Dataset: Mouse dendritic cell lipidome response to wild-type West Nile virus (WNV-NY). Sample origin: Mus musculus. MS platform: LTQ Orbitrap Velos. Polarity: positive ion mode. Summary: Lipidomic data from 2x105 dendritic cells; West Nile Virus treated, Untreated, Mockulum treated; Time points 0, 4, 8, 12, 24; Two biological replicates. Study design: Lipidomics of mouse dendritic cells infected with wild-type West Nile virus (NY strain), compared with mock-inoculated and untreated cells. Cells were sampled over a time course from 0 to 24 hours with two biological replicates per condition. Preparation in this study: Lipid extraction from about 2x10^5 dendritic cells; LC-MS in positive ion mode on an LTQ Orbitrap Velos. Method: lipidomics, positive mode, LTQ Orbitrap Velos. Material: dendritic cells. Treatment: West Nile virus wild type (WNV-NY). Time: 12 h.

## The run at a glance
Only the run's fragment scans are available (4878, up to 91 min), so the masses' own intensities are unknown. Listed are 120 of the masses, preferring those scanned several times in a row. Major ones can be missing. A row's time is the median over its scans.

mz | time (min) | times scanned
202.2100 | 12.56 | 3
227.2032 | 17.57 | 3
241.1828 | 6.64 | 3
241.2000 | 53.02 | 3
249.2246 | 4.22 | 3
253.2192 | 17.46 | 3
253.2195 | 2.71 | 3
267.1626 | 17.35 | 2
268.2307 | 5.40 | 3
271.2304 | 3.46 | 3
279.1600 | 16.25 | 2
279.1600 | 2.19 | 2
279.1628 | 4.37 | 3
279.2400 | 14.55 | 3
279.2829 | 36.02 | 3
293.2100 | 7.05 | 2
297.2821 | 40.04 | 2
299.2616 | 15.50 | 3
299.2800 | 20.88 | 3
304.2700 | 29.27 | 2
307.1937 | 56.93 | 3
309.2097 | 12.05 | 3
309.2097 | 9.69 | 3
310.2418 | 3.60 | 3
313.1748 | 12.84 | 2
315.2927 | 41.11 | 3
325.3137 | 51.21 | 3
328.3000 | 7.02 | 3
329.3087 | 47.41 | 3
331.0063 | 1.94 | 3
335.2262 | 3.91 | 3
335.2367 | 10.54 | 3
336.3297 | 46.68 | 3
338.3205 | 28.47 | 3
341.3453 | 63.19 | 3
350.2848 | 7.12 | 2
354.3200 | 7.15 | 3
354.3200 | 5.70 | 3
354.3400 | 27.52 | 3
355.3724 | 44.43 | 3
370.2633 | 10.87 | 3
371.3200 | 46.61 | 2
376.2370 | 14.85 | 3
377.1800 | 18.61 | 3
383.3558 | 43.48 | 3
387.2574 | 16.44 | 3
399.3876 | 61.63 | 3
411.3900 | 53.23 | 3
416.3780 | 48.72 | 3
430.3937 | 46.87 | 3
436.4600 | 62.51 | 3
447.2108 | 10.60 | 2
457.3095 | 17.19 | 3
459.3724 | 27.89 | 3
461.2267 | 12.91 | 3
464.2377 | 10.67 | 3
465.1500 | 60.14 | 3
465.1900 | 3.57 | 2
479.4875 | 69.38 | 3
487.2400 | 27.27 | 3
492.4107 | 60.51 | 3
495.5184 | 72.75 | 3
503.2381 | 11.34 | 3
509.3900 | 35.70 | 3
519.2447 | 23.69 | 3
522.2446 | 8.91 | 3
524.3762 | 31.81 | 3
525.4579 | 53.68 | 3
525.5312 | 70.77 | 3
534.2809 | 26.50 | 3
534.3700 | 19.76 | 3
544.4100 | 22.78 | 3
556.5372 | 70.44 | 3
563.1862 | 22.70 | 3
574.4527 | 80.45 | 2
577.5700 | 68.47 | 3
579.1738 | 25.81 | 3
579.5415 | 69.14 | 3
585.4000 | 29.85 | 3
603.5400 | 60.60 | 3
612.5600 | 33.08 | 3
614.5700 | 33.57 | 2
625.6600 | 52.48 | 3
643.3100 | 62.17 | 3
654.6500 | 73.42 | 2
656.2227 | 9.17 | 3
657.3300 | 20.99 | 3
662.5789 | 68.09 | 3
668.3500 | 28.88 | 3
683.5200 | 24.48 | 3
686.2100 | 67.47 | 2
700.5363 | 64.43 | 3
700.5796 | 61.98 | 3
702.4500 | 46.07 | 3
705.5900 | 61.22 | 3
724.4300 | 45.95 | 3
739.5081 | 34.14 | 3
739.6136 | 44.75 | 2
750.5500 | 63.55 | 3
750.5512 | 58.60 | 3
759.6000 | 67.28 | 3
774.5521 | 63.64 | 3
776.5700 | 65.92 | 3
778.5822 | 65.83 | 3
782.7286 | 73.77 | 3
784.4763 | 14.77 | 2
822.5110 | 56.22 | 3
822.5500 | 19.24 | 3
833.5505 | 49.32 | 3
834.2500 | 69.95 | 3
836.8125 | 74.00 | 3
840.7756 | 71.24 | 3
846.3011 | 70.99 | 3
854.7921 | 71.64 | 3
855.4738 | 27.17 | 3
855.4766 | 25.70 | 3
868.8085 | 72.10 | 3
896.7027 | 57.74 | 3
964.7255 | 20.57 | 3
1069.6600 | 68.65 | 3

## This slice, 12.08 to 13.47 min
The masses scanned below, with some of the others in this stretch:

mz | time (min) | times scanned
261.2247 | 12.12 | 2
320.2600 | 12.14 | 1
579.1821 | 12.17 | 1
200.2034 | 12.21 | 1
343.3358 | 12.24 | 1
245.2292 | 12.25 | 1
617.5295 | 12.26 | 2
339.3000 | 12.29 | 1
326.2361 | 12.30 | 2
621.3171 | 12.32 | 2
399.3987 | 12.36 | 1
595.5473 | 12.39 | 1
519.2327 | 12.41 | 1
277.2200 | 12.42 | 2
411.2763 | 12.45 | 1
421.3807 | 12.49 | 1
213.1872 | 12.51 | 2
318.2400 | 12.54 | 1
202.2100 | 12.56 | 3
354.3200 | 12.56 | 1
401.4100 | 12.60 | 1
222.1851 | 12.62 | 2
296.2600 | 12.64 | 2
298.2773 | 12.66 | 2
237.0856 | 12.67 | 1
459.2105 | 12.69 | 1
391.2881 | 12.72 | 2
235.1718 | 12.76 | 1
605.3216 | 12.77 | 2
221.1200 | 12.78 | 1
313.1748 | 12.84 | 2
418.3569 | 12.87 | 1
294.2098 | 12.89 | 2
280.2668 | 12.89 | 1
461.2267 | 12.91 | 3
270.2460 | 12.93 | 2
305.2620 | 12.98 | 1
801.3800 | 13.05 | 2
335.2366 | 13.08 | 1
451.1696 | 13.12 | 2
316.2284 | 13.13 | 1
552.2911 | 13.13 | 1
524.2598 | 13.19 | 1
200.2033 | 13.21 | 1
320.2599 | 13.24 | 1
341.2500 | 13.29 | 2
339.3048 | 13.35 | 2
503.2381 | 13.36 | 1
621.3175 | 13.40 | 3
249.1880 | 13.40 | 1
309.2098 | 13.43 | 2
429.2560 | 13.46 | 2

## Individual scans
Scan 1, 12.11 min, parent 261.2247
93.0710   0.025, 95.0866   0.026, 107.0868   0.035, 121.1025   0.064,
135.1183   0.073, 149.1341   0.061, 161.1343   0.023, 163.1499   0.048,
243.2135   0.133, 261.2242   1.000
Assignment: The ion is C18H29O+. (p = 1.00).
Peaks: 261.2242 = C18H29O+ (precursor); 243.2135 = C18H27+ loss of H2O; 163.1499 = C12H19+ loss of C6H10O; 161.1343 = C12H17+; 149.1341 = C11H17+; 135.1183 = C10H15+; 121.1025 = C9H13+; 107.0868 = C8H11+; 95.0866 = C7H11+; 93.0710 = C7H9+

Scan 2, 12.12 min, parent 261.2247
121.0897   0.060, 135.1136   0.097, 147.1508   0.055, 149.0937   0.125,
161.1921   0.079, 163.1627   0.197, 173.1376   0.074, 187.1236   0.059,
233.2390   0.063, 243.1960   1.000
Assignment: The ion is C18H29O+. A better scan would help confirm this. Much of the strong signal is not assigned to this ion.

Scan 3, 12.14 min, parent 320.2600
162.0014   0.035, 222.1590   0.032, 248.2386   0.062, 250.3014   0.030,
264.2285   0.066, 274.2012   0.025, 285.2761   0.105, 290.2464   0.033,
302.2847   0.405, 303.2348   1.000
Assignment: Likely formula C20H30O2 ([M+NH4]+, ion C20H34NO2+). (p = 0.74).
Peaks: 303.2348 = C20H31O2+ loss of NH3; 248.2386 = C17H30N+ loss of C3H4O2

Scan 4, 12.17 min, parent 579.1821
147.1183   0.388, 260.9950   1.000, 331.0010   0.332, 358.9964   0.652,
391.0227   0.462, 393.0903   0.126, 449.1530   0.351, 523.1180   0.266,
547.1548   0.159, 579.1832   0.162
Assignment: Precursor loses CH4O to 547.1548, C4H8 to 523.1180.

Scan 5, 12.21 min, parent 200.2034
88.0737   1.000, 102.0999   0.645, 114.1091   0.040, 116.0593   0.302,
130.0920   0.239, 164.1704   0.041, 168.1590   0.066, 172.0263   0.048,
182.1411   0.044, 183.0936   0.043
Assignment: Tentative composition C12H26NO+. A better scan would help confirm this. Much of the strong signal is not assigned to this ion.

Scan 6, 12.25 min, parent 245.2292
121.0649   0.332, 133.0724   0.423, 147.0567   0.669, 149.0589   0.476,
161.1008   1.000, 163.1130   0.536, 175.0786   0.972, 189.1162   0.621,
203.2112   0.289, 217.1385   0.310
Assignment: Tentative composition C18H29+. A better scan would help confirm this. Much of the strong signal is not assigned to this ion.

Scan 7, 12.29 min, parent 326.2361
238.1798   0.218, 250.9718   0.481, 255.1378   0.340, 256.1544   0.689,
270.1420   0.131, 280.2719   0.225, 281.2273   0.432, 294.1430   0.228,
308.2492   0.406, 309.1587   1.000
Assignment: Tentative composition C18H32NO4+. A better scan would help confirm this. Much of the strong signal is not assigned to this ion.

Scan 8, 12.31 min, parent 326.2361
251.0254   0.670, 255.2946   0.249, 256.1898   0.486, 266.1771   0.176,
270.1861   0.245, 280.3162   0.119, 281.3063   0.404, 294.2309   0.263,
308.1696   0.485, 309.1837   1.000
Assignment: Tentative composition C18H32NO4+. A better scan would help confirm this. Much of the strong signal is not assigned to this ion.

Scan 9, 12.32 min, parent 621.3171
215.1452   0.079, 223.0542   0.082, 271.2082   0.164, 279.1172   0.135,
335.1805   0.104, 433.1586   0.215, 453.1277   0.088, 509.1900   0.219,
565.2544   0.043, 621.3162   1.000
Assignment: Likely formula C33H50O7P2 ([M+H]+, ion C33H51O7P2+). (p = 0.96).
Peaks: 621.3162 = C33H51O7P2+ (precursor); 565.2544 = C29H43O7P2+ loss of C4H8; 509.1900 = C25H35O7P2+; 453.1277 = C21H27O7P2+; 433.1586 = C19H31O7P2+; 271.2082 = C19H27O+; 215.1452 = C15H19O+

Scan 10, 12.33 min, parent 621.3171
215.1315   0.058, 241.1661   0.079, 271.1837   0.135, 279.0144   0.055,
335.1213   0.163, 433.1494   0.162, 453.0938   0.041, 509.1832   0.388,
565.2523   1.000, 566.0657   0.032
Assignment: Likely formula C33H50O7P2 ([M+H]+, ion C33H51O7P2+). (p = 0.89). Likely class: Benzene and substituted derivatives. A better scan would help confirm this.
Peaks: 565.2523 = C29H43O7P2+ loss of C4H8; 215.1315 = C11H19O4+
Possible structures for C33H50O7P2 [M+H]+ (probability): 0.29 CC(C)(C)c1ccc(OP2OCC3(CO2)COP(=O)(Oc2ccc(C(C)(C)C)cc2C(C)(C)C)OC3)c(C(C)(C)C)c1; 0.03 CC(C)(C)c1ccc(OP2(=O)OCC3(CO2)COP(=O)(c2ccc(C(C)(C)C)cc2C(C)(C)C)OC3)c(C(C)(C)C)c1 (in silico); 0.68 something else

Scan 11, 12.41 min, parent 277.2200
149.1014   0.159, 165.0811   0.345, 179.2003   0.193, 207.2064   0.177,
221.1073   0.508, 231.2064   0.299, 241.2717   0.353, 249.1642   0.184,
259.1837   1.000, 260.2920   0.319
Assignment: Tentative composition C18H29O2+. A better scan would help confirm this. Much of the strong signal is not assigned to this ion.

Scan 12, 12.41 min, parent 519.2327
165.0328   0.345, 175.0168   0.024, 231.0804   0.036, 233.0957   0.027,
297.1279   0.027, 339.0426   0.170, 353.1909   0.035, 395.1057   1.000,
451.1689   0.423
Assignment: Tentative composition C24H41O8P2+. (p = 0.56).
Peaks: 451.1689 = C19H33O8P2+ loss of C5H8; 395.1057 = C15H25O8P2+; 339.0426 = C11H17O8P2+; 165.0328 = C5H10O4P+
Possible structures for C24H40O8P2 [M+H]+ (probability): 0.15 CC1(C)COP(=O)(Oc2cc(C(C)(C)C)c(OP3(=O)OCC(C)(C)CO3)cc2C(C)(C)C)OC1 (in silico); 0.85 something else

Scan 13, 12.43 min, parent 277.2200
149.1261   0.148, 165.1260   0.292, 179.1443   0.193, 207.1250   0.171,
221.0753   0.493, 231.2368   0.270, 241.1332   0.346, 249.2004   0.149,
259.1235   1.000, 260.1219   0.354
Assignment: Tentative composition C18H29O2+. A better scan would help confirm this. Much of the strong signal is not assigned to this ion.

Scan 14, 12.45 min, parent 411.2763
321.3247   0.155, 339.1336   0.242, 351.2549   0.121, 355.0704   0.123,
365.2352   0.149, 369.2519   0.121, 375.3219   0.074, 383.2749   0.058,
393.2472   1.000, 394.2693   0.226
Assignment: Precursor loses C2H6O to 365.2352, C2H4O2 to 351.2549.

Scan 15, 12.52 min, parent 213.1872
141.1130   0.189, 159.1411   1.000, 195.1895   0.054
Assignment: Likely formula C13H24O2 ([M+H]+, ion C13H25O2+). (p = 0.74).
Peaks: 159.1411 = C9H19O2+ loss of C4H6

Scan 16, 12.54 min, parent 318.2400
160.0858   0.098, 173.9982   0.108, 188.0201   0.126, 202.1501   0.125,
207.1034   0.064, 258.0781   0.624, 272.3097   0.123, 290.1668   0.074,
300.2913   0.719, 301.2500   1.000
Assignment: Tentative composition C18H33NNaO2+. Another ion of the same compound would help confirm this.

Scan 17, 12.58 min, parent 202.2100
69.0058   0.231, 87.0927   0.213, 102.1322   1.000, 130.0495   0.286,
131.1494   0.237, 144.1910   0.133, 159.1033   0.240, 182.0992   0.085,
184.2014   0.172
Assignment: Precursor loses H2O to 184.2014.

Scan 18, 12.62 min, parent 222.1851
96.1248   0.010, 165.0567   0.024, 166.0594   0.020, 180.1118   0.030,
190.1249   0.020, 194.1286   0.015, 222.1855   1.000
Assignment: Tentative composition C12H25NNaO+. Another ion of the same compound would help confirm this.

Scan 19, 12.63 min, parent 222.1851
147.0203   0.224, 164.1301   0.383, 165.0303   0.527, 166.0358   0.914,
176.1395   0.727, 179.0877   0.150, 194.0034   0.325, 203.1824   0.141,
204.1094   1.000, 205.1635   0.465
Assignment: Tentative composition C12H25NNaO+. Another ion of the same compound would help confirm this. Much of the strong signal is not assigned to this ion.

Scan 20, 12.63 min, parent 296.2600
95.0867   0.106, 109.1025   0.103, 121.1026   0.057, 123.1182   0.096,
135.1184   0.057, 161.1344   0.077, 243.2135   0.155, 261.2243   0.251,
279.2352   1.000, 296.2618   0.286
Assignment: The ion is C18H34NO2+. (p = 1.00).
Peaks: 296.2618 = C18H34NO2+ (precursor); 279.2352 = C18H31O2+ loss of NH3; 261.2243 = C18H29O+ loss of H2O + NH3; 243.2135 = C18H27+ loss of 2 H2O + NH3; 161.1344 = C12H17+; 135.1184 = C10H15+; 123.1182 = C9H15+; 121.1026 = C9H13+; 109.1025 = C8H13+; 95.0867 = C7H11+

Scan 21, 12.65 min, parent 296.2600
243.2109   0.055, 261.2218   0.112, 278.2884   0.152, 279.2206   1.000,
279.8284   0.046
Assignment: The ion is C18H34NO2+. A better scan would help confirm this.

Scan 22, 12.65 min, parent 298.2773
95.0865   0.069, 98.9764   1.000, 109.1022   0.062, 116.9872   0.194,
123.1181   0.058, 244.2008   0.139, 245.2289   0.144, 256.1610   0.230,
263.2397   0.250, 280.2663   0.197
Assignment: Tentative composition C18H36NO2+.

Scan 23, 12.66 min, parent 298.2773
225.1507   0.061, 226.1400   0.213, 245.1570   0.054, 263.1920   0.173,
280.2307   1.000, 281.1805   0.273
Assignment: Tentative composition C18H36NO2+. Much of the strong signal is not assigned to this ion.

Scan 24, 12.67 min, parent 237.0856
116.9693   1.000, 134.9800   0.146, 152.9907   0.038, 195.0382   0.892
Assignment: Likely calcium adduct ion: CaC8H21O3S+. (p = 0.93)

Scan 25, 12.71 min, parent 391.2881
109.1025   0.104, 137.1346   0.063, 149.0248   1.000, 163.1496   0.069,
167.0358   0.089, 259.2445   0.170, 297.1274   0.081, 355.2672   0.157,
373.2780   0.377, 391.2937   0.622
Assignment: Precursor loses H2O to 373.2780, 2 H2O to 355.2672, C5H8O4 to 259.2445. Candidate ion formulas, none certain: C24H39O4+ 0.89. Assuming C24H39O4+: assigned ions: 373.2780 C24H37O3+, 355.2672 C24H35O2+, 259.2445 C19H31+, 167.0358 C8H7O4+, 163.1496 C12H19+, 149.0248 C8H5O3+, 137.1346 C10H17+, 109.1025 C8H13+. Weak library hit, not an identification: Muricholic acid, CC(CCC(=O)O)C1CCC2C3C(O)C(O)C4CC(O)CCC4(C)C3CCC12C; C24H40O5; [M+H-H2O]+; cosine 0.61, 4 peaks.

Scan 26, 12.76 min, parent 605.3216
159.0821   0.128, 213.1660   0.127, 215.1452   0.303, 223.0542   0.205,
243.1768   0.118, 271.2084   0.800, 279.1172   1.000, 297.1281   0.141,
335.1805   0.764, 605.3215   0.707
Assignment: [M+H]+ of C33H50O6P2: Bis (2,4-di-tert-butylphenyl) pentaerythritol diphosphite, CC(C)(C)c1ccc(OP2OCC3(CO2)COP(Oc2ccc(C(C)(C)C)cc2C(C)(C)C)OC3)c(C(C)(C)C)c1, or an isomer much like it. (p = 0.91).
Peaks: 605.3215 = C33H51O6P2+ (precursor); 271.2084 = C19H27O+; 243.1768 = C17H23O+; 215.1452 = C15H19O+; 213.1660 = C16H21+; 159.0821 = C11H11O+
Possible structures for C33H50O6P2 [M+H]+ (probability): 0.39 Bis (2,4-di-tert-butylphenyl) pentaerythritol diphosphite, CC(C)(C)c1ccc(OP2OCC3(CO2)COP(Oc2ccc(C(C)(C)C)cc2C(C)(C)C)OC3)c(C(C)(C)C)c1; 0.61 something else

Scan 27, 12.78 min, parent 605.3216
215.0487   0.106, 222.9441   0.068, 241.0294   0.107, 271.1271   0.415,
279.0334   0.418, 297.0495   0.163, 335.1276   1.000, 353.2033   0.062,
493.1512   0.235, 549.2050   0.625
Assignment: The ion is C33H51O6P2+. A better scan would help confirm this.

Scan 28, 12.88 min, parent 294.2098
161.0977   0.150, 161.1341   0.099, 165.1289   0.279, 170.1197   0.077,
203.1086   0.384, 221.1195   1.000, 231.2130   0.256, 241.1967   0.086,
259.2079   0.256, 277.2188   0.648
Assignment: Tentative composition C17H28NO3+. A better scan would help confirm this.

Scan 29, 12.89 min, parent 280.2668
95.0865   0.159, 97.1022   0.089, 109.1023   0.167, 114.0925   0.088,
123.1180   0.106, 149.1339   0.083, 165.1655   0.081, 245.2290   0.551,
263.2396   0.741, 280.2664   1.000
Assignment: A weak lead: FA 18:2 amide, C18H33NO, [M+H]+. (p = 0.63).
Peaks: 280.2664 = C18H34NO+ (precursor); 263.2396 = C18H31O+ loss of NH3; 245.2290 = C18H29+ loss of H2O + NH3; 165.1655 = C12H21+; 149.1339 = C11H17+; 123.1180 = C9H15+; 114.0925 = C6H12NO+; 109.1023 = C8H13+; 97.1022 = C7H13+; 95.0865 = C7H11+

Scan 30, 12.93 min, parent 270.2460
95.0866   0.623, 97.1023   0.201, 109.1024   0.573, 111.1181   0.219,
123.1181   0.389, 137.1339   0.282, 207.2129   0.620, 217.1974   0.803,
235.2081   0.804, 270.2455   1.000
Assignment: The ion is C16H32NO2+. (p = 0.99).
Peaks: 270.2455 = C16H32NO2+ (precursor); 235.2081 = C16H27O+ loss of H2O + NH3; 217.1974 = C16H25+ loss of 2 H2O + NH3; 207.2129 = C15H27+ loss of CH5NO2; 137.1339 = C10H17+; 123.1181 = C9H15+; 111.1181 = C8H15+; 109.1024 = C8H13+; 97.1023 = C7H13+; 95.0866 = C7H11+

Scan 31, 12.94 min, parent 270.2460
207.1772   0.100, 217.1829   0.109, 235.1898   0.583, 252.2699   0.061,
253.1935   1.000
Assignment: Tentative composition C16H32NO2+. A better scan would help confirm this. Much of the strong signal is not assigned to this ion.

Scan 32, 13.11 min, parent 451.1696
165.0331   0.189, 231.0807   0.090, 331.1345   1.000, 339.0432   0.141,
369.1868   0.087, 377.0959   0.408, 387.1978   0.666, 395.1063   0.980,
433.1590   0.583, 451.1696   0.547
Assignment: Precursor loses H2O to 433.1590, C4H8 to 395.1063. Candidate ion formulas, none certain: C26H28O5P+ 0.13.

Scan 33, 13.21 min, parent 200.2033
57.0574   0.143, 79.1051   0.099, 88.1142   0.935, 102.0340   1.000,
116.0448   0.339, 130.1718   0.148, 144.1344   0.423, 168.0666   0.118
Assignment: Tentative composition C12H26NO+.

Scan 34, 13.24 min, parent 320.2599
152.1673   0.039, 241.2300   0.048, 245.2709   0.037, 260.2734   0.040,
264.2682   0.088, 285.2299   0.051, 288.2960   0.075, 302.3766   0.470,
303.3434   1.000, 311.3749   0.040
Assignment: Tentative composition C20H34NO2+. A better scan would help confirm this.

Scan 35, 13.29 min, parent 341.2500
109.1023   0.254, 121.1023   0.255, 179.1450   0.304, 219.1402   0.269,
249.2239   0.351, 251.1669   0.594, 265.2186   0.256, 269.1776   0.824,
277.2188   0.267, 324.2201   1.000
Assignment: Candidate ion formulas, none certain: C18H33N2O4+ 0.50. Assuming C18H33N2O4+: fragment formulas: 324.2201 C18H30NO4+, 269.1776 C15H25O4+, 265.2186 C17H29O2+, 251.1669 C15H23O3+, 249.2239 C17H29O+, 179.1450 C12H19O+, 121.1023 C9H13+, 109.1023 C8H13+.

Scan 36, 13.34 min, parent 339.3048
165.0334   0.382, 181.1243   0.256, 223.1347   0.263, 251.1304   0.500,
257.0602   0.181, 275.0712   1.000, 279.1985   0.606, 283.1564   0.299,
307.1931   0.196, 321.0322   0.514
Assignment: No annotation.

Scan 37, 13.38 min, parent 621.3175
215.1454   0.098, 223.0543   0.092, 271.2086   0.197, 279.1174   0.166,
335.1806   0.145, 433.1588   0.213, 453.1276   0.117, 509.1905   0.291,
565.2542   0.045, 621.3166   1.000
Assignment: Likely formula C33H50O7P2 ([M+H]+, ion C33H51O7P2+). (p = 0.96).
Peaks: 621.3166 = C33H51O7P2+ (precursor); 565.2542 = C29H43O7P2+ loss of C4H8; 509.1905 = C25H35O7P2+; 453.1276 = C21H27O7P2+; 433.1588 = C19H31O7P2+; 271.2086 = C19H27O+; 215.1454 = C15H19O+

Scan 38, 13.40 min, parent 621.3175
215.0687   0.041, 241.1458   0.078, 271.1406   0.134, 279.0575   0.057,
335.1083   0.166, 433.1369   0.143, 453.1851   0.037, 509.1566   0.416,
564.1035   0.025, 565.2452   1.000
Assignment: The ion is C33H51O7P2+. A better scan would help confirm this.

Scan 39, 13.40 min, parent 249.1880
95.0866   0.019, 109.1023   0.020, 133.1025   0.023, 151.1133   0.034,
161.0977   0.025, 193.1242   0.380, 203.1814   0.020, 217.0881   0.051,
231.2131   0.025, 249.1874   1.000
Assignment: Likely formula C16H24O2 ([M+H]+, ion C16H25O2+). (p = 0.87).
Peaks: 249.1874 = C16H25O2+ (precursor); 203.1814 = C15H23+ loss of CH2O2; 193.1242 = C12H17O2+ loss of C4H8; 161.0977 = C11H13O+ loss of C5H12O; 151.1133 = C10H15O+ loss of C6H10O; 133.1025 = C10H13+; 109.1023 = C8H13+; 95.0866 = C7H11+

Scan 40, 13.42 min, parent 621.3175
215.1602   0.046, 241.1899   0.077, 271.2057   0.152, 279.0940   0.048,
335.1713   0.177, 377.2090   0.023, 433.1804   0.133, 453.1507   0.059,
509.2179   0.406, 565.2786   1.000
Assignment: The ion is C33H51O7P2+. A better scan would help confirm this.

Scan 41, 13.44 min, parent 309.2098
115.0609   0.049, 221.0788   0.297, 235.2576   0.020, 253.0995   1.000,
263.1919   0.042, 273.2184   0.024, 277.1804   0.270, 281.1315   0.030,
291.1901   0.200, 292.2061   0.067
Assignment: The ion is C18H29O4+. A better scan would help confirm this. Much of the strong signal is not assigned to this ion.

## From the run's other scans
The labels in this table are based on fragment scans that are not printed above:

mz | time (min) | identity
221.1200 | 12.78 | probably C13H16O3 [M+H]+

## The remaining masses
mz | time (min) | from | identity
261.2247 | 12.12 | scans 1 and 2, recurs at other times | C18H29O+ (perhaps background, or a peak's tail)
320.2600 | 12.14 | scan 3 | probably C20H30O2 [M+NH4]+
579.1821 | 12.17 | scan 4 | unassigned
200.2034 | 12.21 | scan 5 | tentatively C12H26NO+ (the spectrum may be mixed)
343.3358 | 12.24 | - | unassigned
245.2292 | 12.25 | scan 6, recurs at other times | tentatively C18H29+ (the spectrum may be mixed) (perhaps background, or a peak's tail)
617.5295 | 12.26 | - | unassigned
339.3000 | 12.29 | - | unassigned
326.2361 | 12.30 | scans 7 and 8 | tentatively C18H32NO4+ (the spectrum may be mixed)
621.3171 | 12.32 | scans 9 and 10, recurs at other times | probably C33H50O7P2 [M+H]+ (perhaps background, or a peak's tail)
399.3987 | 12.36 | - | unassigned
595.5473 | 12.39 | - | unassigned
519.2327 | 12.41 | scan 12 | tentatively C24H41O8P2+
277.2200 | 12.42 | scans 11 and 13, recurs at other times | tentatively C18H29O2+ (the spectrum may be mixed) (perhaps background, or a peak's tail)
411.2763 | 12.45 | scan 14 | unassigned
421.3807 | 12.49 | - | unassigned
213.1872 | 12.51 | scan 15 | probably C13H24O2 [M+H]+
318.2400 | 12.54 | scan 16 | tentatively C18H33NNaO2+
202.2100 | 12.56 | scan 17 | unassigned
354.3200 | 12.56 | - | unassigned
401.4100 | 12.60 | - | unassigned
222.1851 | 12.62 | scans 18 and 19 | tentatively C12H25NNaO+
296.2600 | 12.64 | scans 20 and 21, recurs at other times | C18H34NO2+ (perhaps background, or a peak's tail)
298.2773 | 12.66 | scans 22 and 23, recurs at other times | tentatively C18H36NO2+ (perhaps background, or a peak's tail)
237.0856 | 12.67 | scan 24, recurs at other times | probably a calcium adduct ion (perhaps background, or a peak's tail)
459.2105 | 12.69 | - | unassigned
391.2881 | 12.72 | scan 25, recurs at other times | unassigned (perhaps background, or a peak's tail)
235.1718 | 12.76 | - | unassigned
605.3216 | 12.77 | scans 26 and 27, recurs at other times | Bis (2,4-di-tert-butylphenyl) pentaerythritol diphosphite or an isomer, C33H50O6P2 [M+H]+, usually a lab contaminant (perhaps background, or a peak's tail)
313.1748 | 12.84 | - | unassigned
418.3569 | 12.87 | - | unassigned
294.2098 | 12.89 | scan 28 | tentatively C17H28NO3+
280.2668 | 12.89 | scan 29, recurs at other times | tentatively FA 18:2 amide, C18H33NO [M+H]+ (perhaps background, or a peak's tail)
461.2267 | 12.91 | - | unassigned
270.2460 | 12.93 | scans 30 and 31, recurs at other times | C16H32NO2+ (perhaps background, or a peak's tail)
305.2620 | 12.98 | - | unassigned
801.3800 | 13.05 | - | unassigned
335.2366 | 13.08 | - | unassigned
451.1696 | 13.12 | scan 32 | unassigned
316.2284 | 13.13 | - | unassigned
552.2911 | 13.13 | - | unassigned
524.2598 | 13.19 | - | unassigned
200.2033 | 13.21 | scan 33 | tentatively C12H26NO+
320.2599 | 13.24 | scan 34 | tentatively C20H34NO2+
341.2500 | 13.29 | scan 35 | unassigned
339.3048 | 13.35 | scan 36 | unassigned
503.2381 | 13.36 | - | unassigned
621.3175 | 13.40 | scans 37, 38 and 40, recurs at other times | probably C33H50O7P2 [M+H]+ (perhaps background, or a peak's tail)
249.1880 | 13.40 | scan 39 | probably C16H24O2 [M+H]+
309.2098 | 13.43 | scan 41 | probably C18H29O4+ (the spectrum may be mixed)
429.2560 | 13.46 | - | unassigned